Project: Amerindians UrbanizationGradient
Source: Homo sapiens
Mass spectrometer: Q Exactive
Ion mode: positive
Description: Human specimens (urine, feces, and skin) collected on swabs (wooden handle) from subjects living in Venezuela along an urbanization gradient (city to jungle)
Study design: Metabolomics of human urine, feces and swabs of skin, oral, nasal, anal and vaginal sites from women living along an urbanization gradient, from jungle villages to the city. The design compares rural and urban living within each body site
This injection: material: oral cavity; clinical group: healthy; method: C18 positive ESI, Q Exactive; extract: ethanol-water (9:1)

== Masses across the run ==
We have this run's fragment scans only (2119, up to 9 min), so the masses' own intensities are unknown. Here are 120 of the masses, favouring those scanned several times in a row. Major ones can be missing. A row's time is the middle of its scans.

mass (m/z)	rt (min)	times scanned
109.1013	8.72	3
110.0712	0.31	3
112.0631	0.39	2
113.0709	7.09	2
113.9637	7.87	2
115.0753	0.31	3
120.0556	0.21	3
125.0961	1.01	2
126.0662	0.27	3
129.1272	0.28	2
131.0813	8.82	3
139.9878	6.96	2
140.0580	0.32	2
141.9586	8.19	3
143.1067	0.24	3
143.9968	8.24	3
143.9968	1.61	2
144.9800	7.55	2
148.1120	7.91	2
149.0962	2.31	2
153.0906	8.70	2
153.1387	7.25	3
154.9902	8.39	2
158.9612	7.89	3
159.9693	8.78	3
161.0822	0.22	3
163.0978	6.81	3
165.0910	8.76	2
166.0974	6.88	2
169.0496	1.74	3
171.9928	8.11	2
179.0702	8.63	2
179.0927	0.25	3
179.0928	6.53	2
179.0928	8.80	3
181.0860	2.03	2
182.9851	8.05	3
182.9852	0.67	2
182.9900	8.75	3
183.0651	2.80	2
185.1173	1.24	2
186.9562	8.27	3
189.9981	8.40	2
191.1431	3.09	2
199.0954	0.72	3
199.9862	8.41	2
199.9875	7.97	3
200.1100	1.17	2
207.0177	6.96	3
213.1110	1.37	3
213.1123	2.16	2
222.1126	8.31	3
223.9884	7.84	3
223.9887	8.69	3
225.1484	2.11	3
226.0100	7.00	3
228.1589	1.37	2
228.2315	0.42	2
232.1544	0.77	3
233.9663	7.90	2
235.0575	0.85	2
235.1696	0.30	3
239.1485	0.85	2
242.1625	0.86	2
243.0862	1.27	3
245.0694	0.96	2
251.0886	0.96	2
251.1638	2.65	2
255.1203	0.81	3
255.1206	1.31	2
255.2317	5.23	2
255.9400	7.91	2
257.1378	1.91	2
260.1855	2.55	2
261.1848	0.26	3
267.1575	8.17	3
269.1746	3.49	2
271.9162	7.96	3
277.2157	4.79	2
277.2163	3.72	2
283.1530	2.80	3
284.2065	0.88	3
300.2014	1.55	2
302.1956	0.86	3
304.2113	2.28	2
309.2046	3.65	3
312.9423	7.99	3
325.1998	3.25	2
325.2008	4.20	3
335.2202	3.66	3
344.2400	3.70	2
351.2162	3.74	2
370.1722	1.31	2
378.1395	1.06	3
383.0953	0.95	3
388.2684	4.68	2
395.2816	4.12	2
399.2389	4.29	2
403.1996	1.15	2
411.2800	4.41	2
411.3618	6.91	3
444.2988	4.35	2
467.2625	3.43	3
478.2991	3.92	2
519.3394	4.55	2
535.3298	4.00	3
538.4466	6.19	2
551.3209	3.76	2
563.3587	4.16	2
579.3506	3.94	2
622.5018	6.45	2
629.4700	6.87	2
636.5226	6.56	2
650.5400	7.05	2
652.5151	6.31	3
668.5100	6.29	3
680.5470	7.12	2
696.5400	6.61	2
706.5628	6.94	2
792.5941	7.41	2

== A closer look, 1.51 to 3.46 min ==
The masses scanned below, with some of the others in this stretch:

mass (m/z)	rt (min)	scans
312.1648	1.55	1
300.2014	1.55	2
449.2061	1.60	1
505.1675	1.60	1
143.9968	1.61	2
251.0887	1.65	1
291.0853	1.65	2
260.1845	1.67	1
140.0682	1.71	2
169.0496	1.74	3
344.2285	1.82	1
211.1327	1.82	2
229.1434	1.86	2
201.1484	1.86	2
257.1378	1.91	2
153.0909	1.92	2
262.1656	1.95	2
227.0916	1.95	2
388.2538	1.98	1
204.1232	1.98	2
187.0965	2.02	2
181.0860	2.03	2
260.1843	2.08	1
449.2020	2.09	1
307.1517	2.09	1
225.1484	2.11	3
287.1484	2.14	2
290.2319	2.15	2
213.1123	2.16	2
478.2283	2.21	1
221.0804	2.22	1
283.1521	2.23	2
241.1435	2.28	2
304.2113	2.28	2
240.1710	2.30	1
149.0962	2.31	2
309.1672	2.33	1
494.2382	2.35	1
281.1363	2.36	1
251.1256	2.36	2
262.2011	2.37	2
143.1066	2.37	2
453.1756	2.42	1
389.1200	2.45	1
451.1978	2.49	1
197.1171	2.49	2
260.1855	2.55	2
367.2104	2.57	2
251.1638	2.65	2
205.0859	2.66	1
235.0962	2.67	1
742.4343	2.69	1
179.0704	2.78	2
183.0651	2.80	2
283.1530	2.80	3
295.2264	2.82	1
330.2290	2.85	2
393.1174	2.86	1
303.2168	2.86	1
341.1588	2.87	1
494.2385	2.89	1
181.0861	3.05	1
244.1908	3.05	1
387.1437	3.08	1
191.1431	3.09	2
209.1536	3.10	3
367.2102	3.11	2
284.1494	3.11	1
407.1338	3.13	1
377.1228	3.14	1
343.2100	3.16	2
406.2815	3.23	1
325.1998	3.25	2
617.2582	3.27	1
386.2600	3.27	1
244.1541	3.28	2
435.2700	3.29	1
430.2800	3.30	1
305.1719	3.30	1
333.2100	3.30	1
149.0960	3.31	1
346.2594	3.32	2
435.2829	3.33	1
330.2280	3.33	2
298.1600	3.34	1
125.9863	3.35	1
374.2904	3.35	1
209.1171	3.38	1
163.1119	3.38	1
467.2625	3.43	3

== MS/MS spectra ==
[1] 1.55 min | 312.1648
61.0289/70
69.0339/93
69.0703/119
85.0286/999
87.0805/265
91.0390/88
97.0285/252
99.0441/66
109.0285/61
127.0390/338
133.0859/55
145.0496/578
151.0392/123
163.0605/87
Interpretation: Likely formula C12H22O8 ([M+NH4]+, ion C12H26NO8+).
Fragment ions: 61.0289 C2H5O2+ | 69.0339 C4H5O+ | 69.0703 C5H9+ | 85.0286 C4H5O2+ | 87.0805 C5H11O+ | 91.0390 C3H7O3+ | 97.0285 C5H5O2+ | 99.0441 C5H7O2+ | 109.0285 C6H5O2+ | 127.0390 C6H7O3+ | 145.0496 C6H9O4+ | 151.0392 C8H7O3+ | 163.0605 C6H11O5+ loss of C6H15NO3

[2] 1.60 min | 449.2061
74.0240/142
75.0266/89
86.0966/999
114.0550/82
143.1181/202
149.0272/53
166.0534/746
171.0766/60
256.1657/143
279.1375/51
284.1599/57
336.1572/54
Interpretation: Likely formula C18H32N4O7S ([M+H]+, ion C18H33N4O7S+).
Fragment ions: 74.0240 C2H4NO2+ | 75.0266 C3H7S+ | 86.0966 C5H12N+ | 114.0550 C5H8NO2+ | 143.1181 C7H15N2O+ | 149.0272 C5H9O3S+ | 166.0534 C5H12NO3S+ | 171.0766 C7H11N2O3+ | 256.1657 C12H22N3O3+ loss of C6H11NO4S | 279.1375 C11H23N2O4S+ loss of C7H10N2O3 | 284.1599 C13H22N3O4+ loss of C5H11NO3S | 336.1572 C16H22N3O5+
Chance of each structure for C18H32N4O7S [M+H]+: CC(=O)NC(C)C(=O)NCC(=O)NC(CC(C)C)C(=O)NC(CCS(C)=O)C(=O)O (in silico): 6% | CCC(C)C(NC(=O)CNC(=O)C(C)NC(C)=O)C(=O)NC(CCS(C)=O)C(=O)O (in silico): 4% | something else: 90%

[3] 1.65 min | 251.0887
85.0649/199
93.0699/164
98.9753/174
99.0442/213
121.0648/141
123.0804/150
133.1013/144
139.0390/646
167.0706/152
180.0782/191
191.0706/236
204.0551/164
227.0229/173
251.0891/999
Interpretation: The ion is C11H16NaO5+. Another ion of the same compound would help confirm this.
Fragment ions: 85.0649 C5H9O+ loss of C6H7NaO4 | 93.0699 C7H9+ loss of C4H7NaO5 | 99.0442 C5H7O2+ loss of C6H9NaO3 | 121.0648 C8H9O+ loss of C3H7NaO4 | 139.0390 C7H7O3+ loss of C4H9NaO2 | 167.0706 C9H11O3+ loss of C2H5NaO2 | 180.0782 C10H12O3+• | 191.0706 C11H11O3+ | 251.0891 precursor

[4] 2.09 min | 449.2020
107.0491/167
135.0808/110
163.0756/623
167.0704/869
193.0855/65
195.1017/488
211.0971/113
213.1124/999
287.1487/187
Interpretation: Likely formula C20H32O11 ([M+H]+, ion C20H33O11+).
Fragment ions: 107.0491 C7H7O+ | 135.0808 C9H11O+ | 163.0756 C10H11O2+ | 167.0704 C9H11O3+ | 193.0855 C11H13O3+ | 195.1017 C11H15O3+ | 211.0971 C11H15O4+ | 213.1124 C11H17O4+ | 287.1487 C14H23O6+ loss of C6H10O5
Chance of each structure for C20H32O11 [M+H]+: COc1cc(CCCO)cc(OC)c1OC(CO)COC1OC(CO)C(O)C(O)C1O (in silico): 8% | COc1cc(OC(CO)COC2OC(CO)C(O)C(O)C2O)c(OC)cc1CCCO: 4% | something else: 88%

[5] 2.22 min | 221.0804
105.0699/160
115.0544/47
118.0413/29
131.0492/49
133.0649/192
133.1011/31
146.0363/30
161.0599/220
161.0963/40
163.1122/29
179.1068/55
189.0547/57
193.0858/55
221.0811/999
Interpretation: The ion is C12H13O4+.
Fragment ions: 105.0699 C8H9+ loss of C4H4O4 | 115.0544 C9H7+ loss of C3H6O4 | 118.0413 C8H6O+• | 131.0492 C9H7O+ loss of C3H6O3 | 133.0649 C9H9O+ loss of C3H4O3 | 146.0363 C9H6O2+• | 161.0599 C10H9O2+ loss of C2H4O2 | 189.0547 C11H9O3+ loss of CH4O | 193.0858 C11H13O3+ loss of CO | 221.0811 precursor

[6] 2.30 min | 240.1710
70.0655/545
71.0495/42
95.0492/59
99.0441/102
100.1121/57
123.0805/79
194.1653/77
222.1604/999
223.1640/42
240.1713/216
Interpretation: Likely formula C12H21N3O2 ([M+H]+, ion C12H22N3O2+).
Fragment ions: 70.0655 C4H8N+ loss of C8H14N2O2 | 71.0495 C4H7O+ loss of C8H15N3O | 95.0492 C6H7O+ loss of C6H15N3O | 99.0441 C5H7O2+ loss of C7H15N3 | 100.1121 C6H14N+ loss of C6H8N2O2 | 194.1653 C11H20N3+ loss of CH2O2 | 222.1604 C12H20N3O+ loss of H2O | 240.1713 precursor

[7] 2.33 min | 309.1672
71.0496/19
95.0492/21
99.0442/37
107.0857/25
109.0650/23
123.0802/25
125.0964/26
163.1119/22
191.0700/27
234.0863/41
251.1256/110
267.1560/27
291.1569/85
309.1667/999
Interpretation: Likely formula C15H26O5 ([M+Na]+, ion C15H26NaO5+).
Fragment ions: 71.0496 C4H7O+ | 95.0492 C6H7O+ | 99.0442 C5H7O2+ | 107.0857 C8H11+ | 109.0650 C7H9O+ | 163.1119 C11H15O+ | 251.1256 C12H20NaO4+ loss of C3H6O | 267.1560 C13H24NaO4+ loss of C2H2O | 291.1569 C15H24NaO4+ loss of H2O | 309.1667 precursor

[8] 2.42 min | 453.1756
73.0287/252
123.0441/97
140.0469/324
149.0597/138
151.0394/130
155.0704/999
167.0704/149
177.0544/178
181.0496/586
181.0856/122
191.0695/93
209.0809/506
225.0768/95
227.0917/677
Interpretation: The ion is C22H29O10+.
Fragment ions: 73.0287 C3H5O2+ | 123.0441 C7H7O2+ | 140.0469 C7H8O3+• | 149.0597 C9H9O2+ | 151.0394 C8H7O3+ | 155.0704 C8H11O3+ | 167.0704 C9H11O3+ | 177.0544 C10H9O3+ | 181.0496 C9H9O4+ | 181.0856 C10H13O3+ | 191.0695 C11H11O3+ | 209.0809 C11H13O4+ | 225.0768 C11H13O5+ | 227.0917 C11H15O5+

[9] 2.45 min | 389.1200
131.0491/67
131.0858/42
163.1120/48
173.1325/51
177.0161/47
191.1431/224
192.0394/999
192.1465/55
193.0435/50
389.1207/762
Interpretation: Likely formula C18H22O8 ([M+Na]+, ion C18H22NaO8+).
Fragment ions: 131.0491 C9H7O+ | 131.0858 C10H11+ | 163.1120 C11H15O+ | 173.1325 C13H17+ | 177.0161 C7H6NaO4+ | 191.1431 C13H19O+ loss of C5H3NaO7 | 192.0394 C8H9NaO4+• | 389.1207 precursor

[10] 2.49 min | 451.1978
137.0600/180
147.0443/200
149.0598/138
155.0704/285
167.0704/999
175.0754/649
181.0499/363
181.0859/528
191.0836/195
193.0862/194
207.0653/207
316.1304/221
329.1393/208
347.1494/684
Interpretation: Likely formula C23H30O9 ([M+H]+, ion C23H31O9+).
Fragment ions: 137.0600 C8H9O2+ | 147.0443 C9H7O2+ | 149.0598 C9H9O2+ | 155.0704 C8H11O3+ | 167.0704 C9H11O3+ | 175.0754 C11H11O2+ | 181.0499 C9H9O4+ | 181.0859 C10H13O3+ | 193.0862 C11H13O3+ | 207.0653 C11H11O4+ | 316.1304 C18H20O5+• | 329.1393 C19H21O5+ loss of C4H10O4 | 347.1494 C19H23O6+ loss of C4H8O3

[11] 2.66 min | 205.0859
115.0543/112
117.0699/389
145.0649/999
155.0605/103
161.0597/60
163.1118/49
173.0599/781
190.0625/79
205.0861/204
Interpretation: The ion is C12H13O3+.
Fragment ions: 115.0543 C9H7+ loss of C3H6O3 | 117.0699 C9H9+ loss of C3H4O3 | 145.0649 C10H9O+ loss of C2H4O2 | 161.0597 C10H9O2+ loss of C2H4O | 173.0599 C11H9O2+ loss of CH4O | 205.0861 precursor

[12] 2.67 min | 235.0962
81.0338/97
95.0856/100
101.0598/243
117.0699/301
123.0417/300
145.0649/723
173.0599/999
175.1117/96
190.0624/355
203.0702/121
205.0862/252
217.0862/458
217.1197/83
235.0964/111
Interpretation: The ion is C13H15O4+.
Fragment ions: 81.0338 C5H5O+ loss of C8H10O3 | 95.0856 C7H11+ loss of C6H4O4 | 101.0598 C5H9O2+ loss of C8H6O2 | 117.0699 C9H9+ loss of C4H6O4 | 145.0649 C10H9O+ loss of C3H6O3 | 173.0599 C11H9O2+ loss of C2H6O2 | 190.0624 C11H10O3+• | 203.0702 C12H11O3+ loss of CH4O | 205.0862 C12H13O3+ loss of CH2O | 217.0862 C13H13O3+ loss of H2O | 235.0964 precursor

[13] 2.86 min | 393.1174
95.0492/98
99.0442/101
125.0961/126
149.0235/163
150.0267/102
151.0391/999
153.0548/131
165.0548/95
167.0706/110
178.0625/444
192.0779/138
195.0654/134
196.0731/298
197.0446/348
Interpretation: Likely formula C19H20O9 ([M+H]+, ion C19H21O9+).
Fragment ions: 95.0492 C6H7O+ | 99.0442 C5H7O2+ | 149.0235 C8H5O3+ | 151.0391 C8H7O3+ | 153.0548 C8H9O3+ | 165.0548 C9H9O3+ | 167.0706 C9H11O3+ | 178.0625 C10H10O3+• | 192.0779 C11H12O3+• | 195.0654 C10H11O4+ loss of C9H10O5 | 196.0731 C10H12O4+• | 197.0446 C9H9O5+ loss of C10H12O4
Chance of each structure for C19H20O9 [M+H]+: COc1cc(C(=O)C(CO)Oc2c(OC)cc(C(=O)O)cc2OC)ccc1O (in silico): 18% | something else: 82%

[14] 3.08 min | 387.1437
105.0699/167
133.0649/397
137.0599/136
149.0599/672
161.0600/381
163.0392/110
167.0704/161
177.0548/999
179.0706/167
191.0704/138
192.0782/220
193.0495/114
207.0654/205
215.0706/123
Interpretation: The ion is C21H23O7+.
Fragment ions: 105.0699 C8H9+ | 133.0649 C9H9O+ | 137.0599 C8H9O2+ | 149.0599 C9H9O2+ | 161.0600 C10H9O2+ | 163.0392 C9H7O3+ | 167.0704 C9H11O3+ | 177.0548 C10H9O3+ | 179.0706 C10H11O3+ | 191.0704 C11H11O3+ loss of C10H12O4 | 192.0782 C11H12O3+• | 193.0495 C10H9O4+ loss of C11H14O3 | 207.0654 C11H11O4+ loss of C10H12O3 | 215.0706 C13H11O3+ loss of C8H12O4

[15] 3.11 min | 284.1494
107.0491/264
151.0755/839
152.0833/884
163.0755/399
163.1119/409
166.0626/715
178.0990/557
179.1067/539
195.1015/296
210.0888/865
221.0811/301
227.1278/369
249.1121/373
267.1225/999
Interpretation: Likely formula C14H18O5 ([M+NH4]+, ion C14H22NO5+).
Fragment ions: 107.0491 C7H7O+ loss of C7H15NO4 | 151.0755 C9H11O2+ loss of C5H11NO3 | 152.0833 C9H12O2+• | 163.0755 C10H11O2+ loss of C4H11NO3 | 163.1119 C11H15O+ loss of C3H7NO4 | 166.0626 C9H10O3+• | 178.0990 C11H14O2+• | 179.1067 C11H15O2+ loss of C3H7NO3 | 195.1015 C11H15O3+ loss of C3H7NO2 | 210.0888 C11H14O4+• | 221.0811 C12H13O4+ | 227.1278 C12H19O4+ loss of C2H3NO | 249.1121 C14H17O4+ loss of H2O + NH3 | 267.1225 C14H19O5+ loss of NH3

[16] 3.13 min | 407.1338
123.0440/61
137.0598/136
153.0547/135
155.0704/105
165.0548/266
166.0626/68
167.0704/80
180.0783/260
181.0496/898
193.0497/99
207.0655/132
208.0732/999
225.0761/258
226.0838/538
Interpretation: Likely formula C20H22O9 ([M+H]+, ion C20H23O9+).
Fragment ions: 123.0440 C7H7O2+ | 137.0598 C8H9O2+ | 153.0547 C8H9O3+ | 155.0704 C8H11O3+ | 165.0548 C9H9O3+ | 167.0704 C9H11O3+ | 180.0783 C10H12O3+• | 181.0496 C9H9O4+ | 193.0497 C10H9O4+ | 207.0655 C11H11O4+ | 208.0732 C11H12O4+• | 225.0761 C11H13O5+ loss of C9H10O4 | 226.0838 C11H14O5+•
Chance of each structure for C20H22O9 [M+H]+: COc1cc(C(=O)C(CO)Oc2c(OC)cc(C=O)cc2OC)cc(OC)c1O (in silico): 13% | something else: 87%

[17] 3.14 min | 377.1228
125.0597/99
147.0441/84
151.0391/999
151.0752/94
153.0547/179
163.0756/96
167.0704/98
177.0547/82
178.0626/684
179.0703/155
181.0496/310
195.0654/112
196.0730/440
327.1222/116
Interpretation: Likely formula C19H20O8 ([M+H]+, ion C19H21O8+).
Fragment ions: 125.0597 C7H9O2+ | 147.0441 C9H7O2+ | 151.0391 C8H7O3+ | 151.0752 C9H11O2+ | 153.0547 C8H9O3+ | 163.0756 C10H11O2+ | 167.0704 C9H11O3+ | 177.0547 C10H9O3+ | 178.0626 C10H10O3+• | 179.0703 C10H11O3+ loss of C9H10O5 | 181.0496 C9H9O4+ loss of C10H12O4 | 195.0654 C10H11O4+ loss of C9H10O4 | 196.0730 C10H12O4+•

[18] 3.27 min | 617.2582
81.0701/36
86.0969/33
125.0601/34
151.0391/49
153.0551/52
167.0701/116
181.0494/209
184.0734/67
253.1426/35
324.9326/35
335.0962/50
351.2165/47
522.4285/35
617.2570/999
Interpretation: By mass alone: 153.0551 C8H9O3+, 125.0601 C7H9O2+, 86.0969 C5H12N+, 81.0701 C6H9+.

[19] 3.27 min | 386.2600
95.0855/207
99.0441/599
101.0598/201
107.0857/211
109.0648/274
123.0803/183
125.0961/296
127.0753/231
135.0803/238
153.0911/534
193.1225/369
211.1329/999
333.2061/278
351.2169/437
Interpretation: By mass alone: 127.0753 C7H11O2+, 109.0648 C7H9O+, 107.0857 C8H11+, 101.0598 C5H9O2+, 99.0441 C5H7O2+, 95.0855 C7H11+.

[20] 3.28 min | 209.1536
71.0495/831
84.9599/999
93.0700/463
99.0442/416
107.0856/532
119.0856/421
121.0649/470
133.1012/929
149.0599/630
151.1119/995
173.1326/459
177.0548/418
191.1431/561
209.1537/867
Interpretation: Likely formula C13H20O2 ([M+H]+, ion C13H21O2+).
Fragment ions: 71.0495 C4H7O+ loss of C9H14O | 93.0700 C7H9+ loss of C6H12O2 | 99.0442 C5H7O2+ loss of C8H14 | 107.0856 C8H11+ loss of C5H10O2 | 119.0856 C9H11+ loss of C4H10O2 | 121.0649 C8H9O+ loss of C5H12O | 151.1119 C10H15O+ loss of C3H6O | 173.1326 C13H17+ loss of 2 H2O | 191.1431 C13H19O+ loss of H2O | 209.1537 precursor
Chance of each structure for C13H20O2 [M+H]+: CC(=O)C=CC12OC1(C)CCCC2(C)C: 10% | CC(=O)C=CC1C(C)=CC(O)CC1(C)C: 6% | something else: 84%

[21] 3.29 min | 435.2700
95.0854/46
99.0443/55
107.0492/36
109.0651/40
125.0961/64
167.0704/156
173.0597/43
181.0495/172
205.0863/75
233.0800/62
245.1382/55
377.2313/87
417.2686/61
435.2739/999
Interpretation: By mass alone: 109.0651 C7H9O+, 107.0492 C7H7O+, 99.0443 C5H7O2+, 95.0854 C7H11+.

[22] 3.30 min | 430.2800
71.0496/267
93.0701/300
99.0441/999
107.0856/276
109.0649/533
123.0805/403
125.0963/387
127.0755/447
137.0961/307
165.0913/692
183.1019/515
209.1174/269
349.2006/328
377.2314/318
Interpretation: Likely formula C22H36O7 ([M+NH4]+, ion C22H40NO7+). A better scan would help confirm this.
Fragment ions: 71.0496 C4H7O+ | 93.0701 C7H9+ | 99.0441 C5H7O2+ | 107.0856 C8H11+ | 109.0649 C7H9O+ | 127.0755 C7H11O2+ | 137.0961 C9H13O+ | 165.0913 C10H13O2+ | 183.1019 C10H15O3+ | 209.1174 C12H17O3+ | 349.2006 C20H29O5+ | 377.2314 C22H33O5+ loss of 2 H2O + NH3

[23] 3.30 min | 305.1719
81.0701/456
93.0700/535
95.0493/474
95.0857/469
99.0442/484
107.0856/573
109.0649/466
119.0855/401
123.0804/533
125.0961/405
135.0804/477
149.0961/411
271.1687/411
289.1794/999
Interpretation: Best ion formula, uncertain: C16H26NaO4+. Another ion of the same compound would help confirm this.
Fragment ions: 81.0701 C6H9+ | 93.0700 C7H9+ | 95.0493 C6H7O+ | 95.0857 C7H11+ | 99.0442 C5H7O2+ | 107.0856 C8H11+ loss of C8H15NaO4 | 109.0649 C7H9O+ loss of C9H17NaO3 | 119.0855 C9H11+ loss of C7H15NaO4 | 135.0804 C9H11O+ loss of C7H15NaO3 | 149.0961 C10H13O+ loss of C6H13NaO3

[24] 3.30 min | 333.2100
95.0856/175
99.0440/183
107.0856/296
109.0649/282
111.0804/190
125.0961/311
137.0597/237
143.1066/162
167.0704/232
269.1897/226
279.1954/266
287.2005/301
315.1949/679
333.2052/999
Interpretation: By mass alone: 109.0649 C7H9O+, 107.0856 C8H11+, 99.0440 C5H7O2+, 95.0856 C7H11+.

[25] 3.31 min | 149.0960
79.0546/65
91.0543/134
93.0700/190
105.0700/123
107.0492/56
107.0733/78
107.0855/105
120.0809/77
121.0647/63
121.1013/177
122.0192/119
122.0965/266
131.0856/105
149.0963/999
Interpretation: Precursor loses H2O to 131.0856, C2H4 to 121.0647, C2H2O to 107.0855, C3H6 to 107.0492. By mass alone: 131.0856 C10H11+, 120.0809 C8H10N+, 107.0855 C8H11+, 107.0492 C7H7O+, 105.0700 C8H9+, 93.0700 C7H9+, 91.0543 C7H7+, 79.0546 C6H7+.

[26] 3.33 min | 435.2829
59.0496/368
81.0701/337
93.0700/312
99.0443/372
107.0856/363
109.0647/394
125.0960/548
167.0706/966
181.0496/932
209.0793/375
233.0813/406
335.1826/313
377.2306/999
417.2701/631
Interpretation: Tentative formulas, best first: C22H40N2NaO5+ 0.49. By mass alone: 107.0856 C8H11+, 99.0443 C5H7O2+, 93.0700 C7H9+, 81.0701 C6H9+, 59.0496 C3H7O+.

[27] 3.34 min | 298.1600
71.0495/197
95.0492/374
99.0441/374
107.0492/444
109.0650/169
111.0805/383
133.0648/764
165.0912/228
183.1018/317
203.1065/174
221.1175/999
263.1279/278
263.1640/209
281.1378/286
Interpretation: By mass alone: 111.0805 C7H11O+, 109.0650 C7H9O+, 107.0492 C7H7O+, 99.0441 C5H7O2+, 95.0492 C6H7O+, 71.0495 C4H7O+.

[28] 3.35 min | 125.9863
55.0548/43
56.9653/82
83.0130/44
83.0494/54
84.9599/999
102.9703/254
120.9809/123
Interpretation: Reads as calcium adduct ion (CaC3H4NO2+).

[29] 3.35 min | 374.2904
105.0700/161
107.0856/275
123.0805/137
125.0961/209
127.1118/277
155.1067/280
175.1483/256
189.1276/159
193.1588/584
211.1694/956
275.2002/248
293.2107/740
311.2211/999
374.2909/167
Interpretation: Best ion formula, uncertain: C20H40NO5+. A better scan would help confirm this.
Fragment ions: 105.0700 C8H9+ | 107.0856 C8H11+ | 127.1118 C8H15O+ | 155.1067 C9H15O2+ | 175.1483 C13H19+ | 189.1276 C13H17O+ | 193.1588 C13H21O+ | 211.1694 C13H23O2+ loss of C7H17NO3 | 275.2002 C18H27O2+ | 293.2107 C18H29O3+ | 311.2211 C18H31O4+ | 374.2909 precursor

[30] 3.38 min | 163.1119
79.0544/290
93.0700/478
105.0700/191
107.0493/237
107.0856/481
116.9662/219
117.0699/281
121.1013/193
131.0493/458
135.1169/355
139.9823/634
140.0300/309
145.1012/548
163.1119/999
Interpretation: The ion is C11H15O+.
Fragment ions: 79.0544 C6H7+ loss of C5H8O | 93.0700 C7H9+ loss of C4H6O | 105.0700 C8H9+ loss of C3H6O | 107.0493 C7H7O+ loss of C4H8 | 107.0856 C8H11+ loss of C3H4O | 117.0699 C9H9+ loss of C2H6O | 135.1169 C10H15+ loss of CO | 145.1012 C11H13+ loss of H2O | 163.1119 precursor

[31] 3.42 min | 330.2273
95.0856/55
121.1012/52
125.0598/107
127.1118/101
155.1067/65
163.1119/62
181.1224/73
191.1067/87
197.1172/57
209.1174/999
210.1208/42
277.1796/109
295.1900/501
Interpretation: Likely formula C17H28O5 ([M+NH4]+, ion C17H32NO5+). Some main peaks are unassigned, so the spectrum may be mixed.

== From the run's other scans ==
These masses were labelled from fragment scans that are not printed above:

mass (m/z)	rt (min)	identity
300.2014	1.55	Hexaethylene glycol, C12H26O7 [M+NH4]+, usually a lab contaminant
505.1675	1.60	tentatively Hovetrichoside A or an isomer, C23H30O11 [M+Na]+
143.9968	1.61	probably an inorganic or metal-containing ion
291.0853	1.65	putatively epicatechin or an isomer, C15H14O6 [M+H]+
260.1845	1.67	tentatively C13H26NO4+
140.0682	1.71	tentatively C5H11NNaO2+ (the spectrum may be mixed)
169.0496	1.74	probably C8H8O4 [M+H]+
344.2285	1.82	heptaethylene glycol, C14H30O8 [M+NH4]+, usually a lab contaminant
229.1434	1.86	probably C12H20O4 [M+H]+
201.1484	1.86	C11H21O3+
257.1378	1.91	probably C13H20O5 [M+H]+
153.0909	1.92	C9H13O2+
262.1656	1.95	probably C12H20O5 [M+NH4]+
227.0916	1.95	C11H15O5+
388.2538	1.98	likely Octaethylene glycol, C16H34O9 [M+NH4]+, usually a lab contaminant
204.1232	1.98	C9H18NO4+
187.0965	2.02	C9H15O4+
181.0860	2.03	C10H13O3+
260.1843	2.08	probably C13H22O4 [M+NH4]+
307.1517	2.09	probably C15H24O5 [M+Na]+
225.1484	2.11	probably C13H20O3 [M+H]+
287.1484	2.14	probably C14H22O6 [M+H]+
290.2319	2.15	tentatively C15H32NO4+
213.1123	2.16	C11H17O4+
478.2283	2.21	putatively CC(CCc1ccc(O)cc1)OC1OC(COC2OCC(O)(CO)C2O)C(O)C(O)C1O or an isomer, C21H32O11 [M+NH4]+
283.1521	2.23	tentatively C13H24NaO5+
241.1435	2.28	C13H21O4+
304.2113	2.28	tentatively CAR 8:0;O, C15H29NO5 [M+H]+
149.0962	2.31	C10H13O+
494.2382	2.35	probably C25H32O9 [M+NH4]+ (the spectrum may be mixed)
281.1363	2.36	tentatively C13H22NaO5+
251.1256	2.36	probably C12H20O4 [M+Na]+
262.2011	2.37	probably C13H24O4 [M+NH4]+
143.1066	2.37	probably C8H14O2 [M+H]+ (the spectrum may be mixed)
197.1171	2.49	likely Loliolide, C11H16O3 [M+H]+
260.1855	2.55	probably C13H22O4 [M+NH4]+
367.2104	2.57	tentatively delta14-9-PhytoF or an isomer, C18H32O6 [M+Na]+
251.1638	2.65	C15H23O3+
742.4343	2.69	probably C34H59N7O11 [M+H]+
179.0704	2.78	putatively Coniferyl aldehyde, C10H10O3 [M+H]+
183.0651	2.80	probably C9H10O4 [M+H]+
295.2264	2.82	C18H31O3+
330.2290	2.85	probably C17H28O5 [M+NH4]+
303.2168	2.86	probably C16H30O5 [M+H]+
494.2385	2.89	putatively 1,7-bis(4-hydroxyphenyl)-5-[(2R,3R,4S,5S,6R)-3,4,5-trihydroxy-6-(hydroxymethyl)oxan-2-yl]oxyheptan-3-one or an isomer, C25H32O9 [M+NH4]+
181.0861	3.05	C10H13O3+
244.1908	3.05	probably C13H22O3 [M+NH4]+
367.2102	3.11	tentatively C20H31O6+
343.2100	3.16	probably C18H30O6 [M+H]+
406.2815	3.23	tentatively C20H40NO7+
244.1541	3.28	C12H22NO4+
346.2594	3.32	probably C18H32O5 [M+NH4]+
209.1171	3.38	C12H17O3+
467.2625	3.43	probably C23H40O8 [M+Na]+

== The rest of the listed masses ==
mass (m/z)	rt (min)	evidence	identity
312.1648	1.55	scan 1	probably C12H22O8 [M+NH4]+
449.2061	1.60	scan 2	probably C18H32N4O7S [M+H]+
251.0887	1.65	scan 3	probably C11H16NaO5+
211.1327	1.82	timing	probably [M+H-H2O]+ of the molecule that gives 229.1434 (C12H20O4)
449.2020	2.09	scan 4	probably C20H32O11 [M+H]+
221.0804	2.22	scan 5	C12H13O4+
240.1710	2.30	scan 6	probably C12H21N3O2 [M+H]+
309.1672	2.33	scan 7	probably C15H26O5 [M+Na]+
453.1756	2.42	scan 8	C22H29O10+
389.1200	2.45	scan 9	probably C18H22O8 [M+Na]+
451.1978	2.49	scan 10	probably C23H30O9 [M+H]+
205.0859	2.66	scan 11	C12H13O3+
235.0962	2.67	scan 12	C13H15O4+
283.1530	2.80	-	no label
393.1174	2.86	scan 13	probably C19H20O9 [M+H]+
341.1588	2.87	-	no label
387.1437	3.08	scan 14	C21H23O7+
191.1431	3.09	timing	probably [M+H-2H2O]+ of the molecule that gives 244.1908 (C13H22O3)
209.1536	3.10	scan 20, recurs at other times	probably C13H20O2 [M+H]+ (perhaps background, or a peak's tail)
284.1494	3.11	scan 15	probably C14H18O5 [M+NH4]+
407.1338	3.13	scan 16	probably C20H22O9 [M+H]+
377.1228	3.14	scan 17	probably C19H20O8 [M+H]+
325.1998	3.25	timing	probably [M+H-H2O]+ of the molecule that gives 343.2100 (C18H30O6)
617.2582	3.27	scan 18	no label
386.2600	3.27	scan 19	no label
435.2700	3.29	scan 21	no label
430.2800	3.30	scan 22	probably C22H36O7 [M+NH4]+
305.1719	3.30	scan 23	tentatively C16H26NaO4+
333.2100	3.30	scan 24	no label
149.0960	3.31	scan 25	no label
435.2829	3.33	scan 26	no label
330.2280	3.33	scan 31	probably C17H28O5 [M+NH4]+ (the spectrum may be mixed)
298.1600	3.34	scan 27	no label
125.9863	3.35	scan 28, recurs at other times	probably a calcium adduct ion (perhaps background, or a peak's tail)
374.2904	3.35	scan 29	tentatively C20H40NO5+
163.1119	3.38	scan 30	C11H15O+

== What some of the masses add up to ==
- At 1.86 min, 2 masses probably come from one molecule, C12H20O4: 229.1434 [M+H]+ and 211.1327 [M+H-H2O]+.
- At 3.05 min, 2 masses probably come from one molecule, C13H22O3: 244.1908 [M+NH4]+ and 191.1431 [M+H-2H2O]+.
- At 3.16 min, 2 masses probably come from one molecule, C18H30O6: 343.2100 [M+H]+ and 325.1998 [M+H-H2O]+.